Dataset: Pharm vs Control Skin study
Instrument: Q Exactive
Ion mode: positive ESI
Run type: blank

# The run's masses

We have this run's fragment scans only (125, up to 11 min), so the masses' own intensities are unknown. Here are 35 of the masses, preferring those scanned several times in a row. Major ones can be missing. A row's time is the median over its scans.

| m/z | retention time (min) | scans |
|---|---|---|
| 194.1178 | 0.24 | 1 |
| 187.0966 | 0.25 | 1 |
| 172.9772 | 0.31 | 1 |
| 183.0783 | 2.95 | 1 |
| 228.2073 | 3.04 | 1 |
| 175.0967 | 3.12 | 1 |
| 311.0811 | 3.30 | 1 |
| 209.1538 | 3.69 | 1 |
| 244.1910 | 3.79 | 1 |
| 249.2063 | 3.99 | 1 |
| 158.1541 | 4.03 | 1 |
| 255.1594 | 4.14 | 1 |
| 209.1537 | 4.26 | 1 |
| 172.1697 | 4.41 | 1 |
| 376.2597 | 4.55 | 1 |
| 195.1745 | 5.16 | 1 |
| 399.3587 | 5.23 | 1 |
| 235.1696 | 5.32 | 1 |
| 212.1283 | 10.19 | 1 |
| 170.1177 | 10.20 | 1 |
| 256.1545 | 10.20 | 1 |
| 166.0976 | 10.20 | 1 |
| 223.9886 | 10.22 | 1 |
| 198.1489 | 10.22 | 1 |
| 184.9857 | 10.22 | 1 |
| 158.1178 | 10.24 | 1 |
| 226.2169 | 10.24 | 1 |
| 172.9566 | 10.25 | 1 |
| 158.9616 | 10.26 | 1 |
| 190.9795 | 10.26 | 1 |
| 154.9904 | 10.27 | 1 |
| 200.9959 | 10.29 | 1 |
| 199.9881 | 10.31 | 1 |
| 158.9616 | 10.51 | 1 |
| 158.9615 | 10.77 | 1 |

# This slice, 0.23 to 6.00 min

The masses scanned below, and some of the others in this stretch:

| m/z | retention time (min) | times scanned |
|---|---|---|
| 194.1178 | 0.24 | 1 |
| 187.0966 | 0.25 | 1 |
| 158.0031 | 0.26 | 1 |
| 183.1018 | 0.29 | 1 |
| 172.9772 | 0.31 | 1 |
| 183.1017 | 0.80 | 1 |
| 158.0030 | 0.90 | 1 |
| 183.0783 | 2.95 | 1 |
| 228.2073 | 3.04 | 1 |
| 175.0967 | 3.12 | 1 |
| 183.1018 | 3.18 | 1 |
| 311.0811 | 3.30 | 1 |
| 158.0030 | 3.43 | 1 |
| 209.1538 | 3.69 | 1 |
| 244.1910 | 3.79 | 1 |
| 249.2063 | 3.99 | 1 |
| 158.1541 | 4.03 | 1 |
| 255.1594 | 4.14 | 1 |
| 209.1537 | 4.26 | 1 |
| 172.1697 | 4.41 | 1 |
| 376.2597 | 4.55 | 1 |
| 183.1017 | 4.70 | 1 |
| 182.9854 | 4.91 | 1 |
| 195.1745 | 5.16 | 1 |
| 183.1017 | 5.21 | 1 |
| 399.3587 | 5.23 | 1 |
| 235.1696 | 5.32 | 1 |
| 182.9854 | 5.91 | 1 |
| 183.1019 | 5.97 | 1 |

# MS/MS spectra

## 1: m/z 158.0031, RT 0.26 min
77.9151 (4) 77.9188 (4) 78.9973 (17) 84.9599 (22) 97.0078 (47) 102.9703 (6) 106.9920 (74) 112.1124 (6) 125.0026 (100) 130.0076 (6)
Probably not a sample metabolite as such: calcium adduct ion, CaC6H4N3+.

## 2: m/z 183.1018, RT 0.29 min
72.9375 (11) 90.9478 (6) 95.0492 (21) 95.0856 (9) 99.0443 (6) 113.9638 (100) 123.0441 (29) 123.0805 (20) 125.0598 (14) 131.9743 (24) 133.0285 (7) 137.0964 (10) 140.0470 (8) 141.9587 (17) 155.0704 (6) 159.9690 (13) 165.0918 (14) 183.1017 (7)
C10H15O3+; most likely C10H14O3 as [M+H]+. No structure assigned. Much of the strong signal is not assigned to this ion.

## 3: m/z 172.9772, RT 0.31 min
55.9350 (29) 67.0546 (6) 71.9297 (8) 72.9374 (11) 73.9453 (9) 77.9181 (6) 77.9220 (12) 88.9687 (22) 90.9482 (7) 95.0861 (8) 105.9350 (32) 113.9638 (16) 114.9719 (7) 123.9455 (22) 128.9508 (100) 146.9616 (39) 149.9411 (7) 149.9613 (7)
Likely inorganic or metal-containing ion.

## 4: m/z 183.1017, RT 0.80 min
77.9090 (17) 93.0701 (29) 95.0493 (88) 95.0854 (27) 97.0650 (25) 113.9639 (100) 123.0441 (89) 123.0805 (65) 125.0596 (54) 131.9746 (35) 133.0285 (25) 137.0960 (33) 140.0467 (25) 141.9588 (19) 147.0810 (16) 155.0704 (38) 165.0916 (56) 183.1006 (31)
C10H15O3+; most likely C10H14O3 as [M+H]+. No structure assigned.
Fragment ions: 93.0701 = C7H9+ (loss of C3H6O3) | 95.0493 = C6H7O+ (loss of C4H8O2) | 95.0854 = C7H11+ (loss of C3H4O3) | 97.0650 = C6H9O+ (loss of C4H6O2) | 123.0441 = C7H7O2+ (loss of C3H8O) | 125.0596 = C7H9O2+ (loss of C3H6O) | 137.0960 = C9H13O+ (loss of CH2O2) | 140.0467 = C7H8O3+• | 147.0810 = C10H11O+ (loss of 2 H2O) | 155.0704 = C8H11O3+ (loss of C2H4) | 165.0916 = C10H13O2+ (loss of H2O) | 183.1006 = C10H15O3+ precursor

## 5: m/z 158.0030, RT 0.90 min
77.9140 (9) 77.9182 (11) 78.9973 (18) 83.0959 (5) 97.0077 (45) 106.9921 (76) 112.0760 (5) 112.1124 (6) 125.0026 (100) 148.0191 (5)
No confident match or formula.

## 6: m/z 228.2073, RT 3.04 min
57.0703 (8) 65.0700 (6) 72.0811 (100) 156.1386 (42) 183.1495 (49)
Best ion formula, uncertain: C12H26N3O+. This scan alone may not settle the call.
Fragment ions: 57.0703 = C4H9+ | 72.0811 = C4H10N+ | 156.1386 = C9H18NO+ (loss of C3H8N2) | 183.1495 = C10H19N2O+ (loss of C2H7N)

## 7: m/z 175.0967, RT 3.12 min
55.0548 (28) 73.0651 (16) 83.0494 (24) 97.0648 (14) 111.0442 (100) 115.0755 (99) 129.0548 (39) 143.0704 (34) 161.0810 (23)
[M+H]+ of C8H14O4, probably Dimethyl adipate, COC(=O)CCCCC(=O)OC. Class: Fatty Acyls.
Ranked candidates for C8H14O4 [M+H]+: Dimethyl adipate, COC(=O)CCCCC(=O)OC, p=0.76 | something else, p=0.24
Fragment ions: 55.0548 = C4H7+ | 73.0651 = C4H9O+ | 83.0494 = C5H7O+ (loss of C3H8O3) | 97.0648 = C6H9O+ (loss of C2H6O3) | 111.0442 = C6H7O2+ | 115.0755 = C6H11O2+ (piece *CCCCC(=O)OC) | 129.0548 = C6H9O3+ (loss of C2H6O) | 143.0704 = C7H11O3+ (loss of CH4O) | 161.0810 = C7H13O4+ (loss of CH2)

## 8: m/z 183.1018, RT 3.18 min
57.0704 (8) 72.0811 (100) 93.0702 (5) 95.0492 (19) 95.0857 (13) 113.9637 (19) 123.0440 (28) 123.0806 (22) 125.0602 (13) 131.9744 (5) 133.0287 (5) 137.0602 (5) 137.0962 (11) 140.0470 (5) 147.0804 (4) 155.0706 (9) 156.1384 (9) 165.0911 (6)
Ion formula C10H15O3+; adduct and structure open. Much of the strong signal is not assigned to this ion.

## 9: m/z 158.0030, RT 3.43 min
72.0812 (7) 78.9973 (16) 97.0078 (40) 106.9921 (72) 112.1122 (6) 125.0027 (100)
Unknown.

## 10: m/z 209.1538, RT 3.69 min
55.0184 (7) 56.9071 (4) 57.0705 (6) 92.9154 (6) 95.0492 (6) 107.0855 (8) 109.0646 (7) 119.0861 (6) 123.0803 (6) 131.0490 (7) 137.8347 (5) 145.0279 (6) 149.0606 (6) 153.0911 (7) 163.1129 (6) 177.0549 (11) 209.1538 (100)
Ion formula C13H21O2+; adduct and structure open.
Fragment ions: 55.0184 = C3H3O+ | 57.0705 = C4H9+ | 95.0492 = C6H7O+ | 107.0855 = C8H11+ | 109.0646 = C7H9O+ | 119.0861 = C9H11+ (loss of C4H10O2) | 153.0911 = C9H13O2+ (loss of C4H8) | 163.1129 = C11H15O+ (loss of C2H6O) | 209.1538 = C13H21O2+ precursor

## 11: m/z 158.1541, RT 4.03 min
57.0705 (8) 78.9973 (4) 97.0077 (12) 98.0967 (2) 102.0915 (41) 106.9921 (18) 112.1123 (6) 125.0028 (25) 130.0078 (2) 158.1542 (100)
C9H20NO+; most likely C9H19NO as [M+H]+. No structure assigned.
Fragment ions: 57.0705 = C4H9+ | 98.0967 = C6H12N+ (loss of C3H8O) | 102.0915 = C5H12NO+ (loss of C4H8) | 112.1123 = C7H14N+ (loss of C2H6O) | 158.1542 = C9H20NO+ precursor

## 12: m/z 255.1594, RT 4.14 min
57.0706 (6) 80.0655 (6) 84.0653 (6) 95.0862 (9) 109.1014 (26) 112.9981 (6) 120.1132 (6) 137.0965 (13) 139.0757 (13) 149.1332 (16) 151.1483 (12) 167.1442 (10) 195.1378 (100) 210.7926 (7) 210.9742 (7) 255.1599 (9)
C14H23O4+; most likely C14H22O4 as [M+H]+. No structure assigned.
Fragment ions: 57.0706 = C4H9+ | 95.0862 = C7H11+ | 109.1014 = C8H13+ | 137.0965 = C9H13O+ | 139.0757 = C8H11O2+ | 149.1332 = C11H17+ | 151.1483 = C11H19+ | 167.1442 = C11H19O+ (loss of C3H4O3) | 195.1378 = C12H19O2+ (loss of C2H4O2) | 255.1599 = C14H23O4+ precursor

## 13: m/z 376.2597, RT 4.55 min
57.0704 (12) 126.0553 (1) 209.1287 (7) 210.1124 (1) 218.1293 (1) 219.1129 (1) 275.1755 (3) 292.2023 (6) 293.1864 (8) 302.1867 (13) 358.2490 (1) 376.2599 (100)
[M+H]+ of C21H33N3O3, probably CC(C)(C)C(=O)Nc1cc(NC(=O)C(C)(C)C)cc(NC(=O)C(C)(C)C)c1. Class: Benzene and substituted derivatives.
Ranked candidates for C21H33N3O3 [M+H]+: CC(C)(C)C(=O)Nc1cc(NC(=O)C(C)(C)C)cc(NC(=O)C(C)(C)C)c1, p=0.75 | something else, p=0.25
Fragment ions: 57.0704 = C4H9+ (piece *C(C)(C)C) | 126.0553 = C6H8NO2+ | 209.1287 = C11H17N2O2+ | 210.1124 = C11H16NO3+ | 218.1293 = C12H16N3O+ | 219.1129 = C12H15N2O2+ | 275.1755 = C16H23N2O2+ (piece *c1cc(NC(=O)C(C)(C)C)cc(NC(=O)C(C)(C)C)c1) | 292.2023 = C16H26N3O2+ (piece *Nc1cc(NC(=O)C(C)(C)C)cc(NC(=O)C(C)(C)C)c1) | 293.1864 = C16H25N2O3+ (loss of C5H9N) | 302.1867 = C17H24N3O2+ (loss of C4H10O) | 358.2490 = C21H32N3O2+ (loss of H2O) | 376.2599 = C21H34N3O3+ precursor

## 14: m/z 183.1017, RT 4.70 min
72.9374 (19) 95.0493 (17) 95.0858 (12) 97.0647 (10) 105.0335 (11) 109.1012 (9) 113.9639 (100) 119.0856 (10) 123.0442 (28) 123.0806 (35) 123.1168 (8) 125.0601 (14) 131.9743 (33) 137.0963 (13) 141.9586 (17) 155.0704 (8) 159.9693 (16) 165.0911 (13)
C10H15O3+; most likely C10H14O3 as [M+H]+. No structure assigned. Much of the strong signal is not assigned to this ion.

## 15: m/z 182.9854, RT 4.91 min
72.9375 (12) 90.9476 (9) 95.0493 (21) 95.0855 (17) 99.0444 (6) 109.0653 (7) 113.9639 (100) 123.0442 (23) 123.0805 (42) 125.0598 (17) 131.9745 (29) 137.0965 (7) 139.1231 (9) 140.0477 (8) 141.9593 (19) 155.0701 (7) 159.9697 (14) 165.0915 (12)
Probably not a sample metabolite as such: iron adduct ion, FeC5H7N2O2+. This scan alone may not settle the call.

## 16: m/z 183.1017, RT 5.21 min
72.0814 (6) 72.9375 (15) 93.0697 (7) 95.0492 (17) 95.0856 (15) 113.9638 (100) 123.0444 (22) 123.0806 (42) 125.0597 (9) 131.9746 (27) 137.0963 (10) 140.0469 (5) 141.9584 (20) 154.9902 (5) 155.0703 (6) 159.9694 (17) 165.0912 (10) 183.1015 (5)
C10H15O3+; most likely C10H14O3 as [M+H]+. No structure assigned. Much of the strong signal is not assigned to this ion.

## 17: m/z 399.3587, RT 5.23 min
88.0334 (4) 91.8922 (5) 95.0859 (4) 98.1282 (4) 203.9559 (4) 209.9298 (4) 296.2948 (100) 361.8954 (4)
[M+H]+ of C23H46N2O3; a weak lead is pendecamaine, CCCCCCCCCCCCCCCC(=O)NCCC[N+](C)(C)CC(=O)[O-] or something close to it. Class: Carboxylic acids and derivatives.
Fragment ions: 95.0859 = C7H11+ | 296.2948 = C19H38NO+

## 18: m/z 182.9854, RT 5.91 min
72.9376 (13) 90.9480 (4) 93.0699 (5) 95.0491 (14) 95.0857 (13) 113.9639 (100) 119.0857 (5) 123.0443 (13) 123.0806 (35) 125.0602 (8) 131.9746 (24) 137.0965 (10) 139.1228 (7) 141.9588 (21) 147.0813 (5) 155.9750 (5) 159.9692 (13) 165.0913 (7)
Likely inorganic or metal-containing ion. This scan alone may not settle the call.

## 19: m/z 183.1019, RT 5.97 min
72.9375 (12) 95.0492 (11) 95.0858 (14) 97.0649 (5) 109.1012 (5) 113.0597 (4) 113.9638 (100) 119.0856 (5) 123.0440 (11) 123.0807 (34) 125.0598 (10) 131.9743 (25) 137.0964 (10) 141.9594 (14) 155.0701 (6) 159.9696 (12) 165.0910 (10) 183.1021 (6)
C10H15O3+; most likely C10H14O3 as [M+H]+. No structure assigned. Much of the strong signal is not assigned to this ion.

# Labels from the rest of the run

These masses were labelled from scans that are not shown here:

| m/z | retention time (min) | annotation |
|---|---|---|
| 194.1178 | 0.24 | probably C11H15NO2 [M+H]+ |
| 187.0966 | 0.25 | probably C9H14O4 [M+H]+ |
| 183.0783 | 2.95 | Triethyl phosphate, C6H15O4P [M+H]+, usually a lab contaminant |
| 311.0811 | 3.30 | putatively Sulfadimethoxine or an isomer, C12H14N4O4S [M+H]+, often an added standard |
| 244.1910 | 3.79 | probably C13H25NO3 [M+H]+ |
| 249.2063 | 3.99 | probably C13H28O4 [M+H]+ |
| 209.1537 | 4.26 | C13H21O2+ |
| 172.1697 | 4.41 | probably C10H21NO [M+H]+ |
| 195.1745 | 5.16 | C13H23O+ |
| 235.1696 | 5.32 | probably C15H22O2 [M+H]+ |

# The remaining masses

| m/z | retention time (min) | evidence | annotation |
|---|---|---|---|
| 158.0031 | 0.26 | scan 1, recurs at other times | probably a calcium adduct ion (perhaps background, or a peak's tail) |
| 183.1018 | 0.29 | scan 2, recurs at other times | probably C10H14O3 [M+H]+ (the spectrum may be mixed) (perhaps background, or a peak's tail) |
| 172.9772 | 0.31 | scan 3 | probably an inorganic or metal-containing ion |
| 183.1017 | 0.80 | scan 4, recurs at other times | probably C10H14O3 [M+H]+ (perhaps background, or a peak's tail) |
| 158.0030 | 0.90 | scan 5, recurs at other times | not assigned (perhaps background, or a peak's tail) |
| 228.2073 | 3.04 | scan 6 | tentatively C12H26N3O+ |
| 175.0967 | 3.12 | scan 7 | likely Dimethyl adipate, C8H14O4 [M+H]+, usually a lab contaminant |
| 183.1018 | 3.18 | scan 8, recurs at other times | probably C10H15O3+ (the spectrum may be mixed) (perhaps background, or a peak's tail) |
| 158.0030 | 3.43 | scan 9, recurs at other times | not assigned (perhaps background, or a peak's tail) |
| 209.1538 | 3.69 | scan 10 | C13H21O2+ |
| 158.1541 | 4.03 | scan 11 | probably C9H19NO [M+H]+ |
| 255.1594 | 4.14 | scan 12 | probably C14H22O4 [M+H]+ |
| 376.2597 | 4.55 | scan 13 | likely CC(C)(C)C(=O)Nc1cc(NC(=O)C(C)(C)C)cc(NC(=O)C(C)(C)C)c1, C21H33N3O3 [M+H]+, usually a lab contaminant |
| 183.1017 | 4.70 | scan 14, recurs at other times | probably C10H14O3 [M+H]+ (the spectrum may be mixed) (perhaps background, or a peak's tail) |
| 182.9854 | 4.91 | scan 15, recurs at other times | probably an iron adduct ion (perhaps background, or a peak's tail) |
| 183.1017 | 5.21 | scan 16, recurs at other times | probably C10H14O3 [M+H]+ (the spectrum may be mixed) (perhaps background, or a peak's tail) |
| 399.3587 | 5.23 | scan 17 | tentatively pendecamaine or an isomer, C23H46N2O3 [M+H]+, usually a lab contaminant |
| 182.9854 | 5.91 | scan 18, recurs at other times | probably an inorganic or metal-containing ion (perhaps background, or a peak's tail) |
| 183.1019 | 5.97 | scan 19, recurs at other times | probably C10H14O3 [M+H]+ (the spectrum may be mixed) (perhaps background, or a peak's tail) |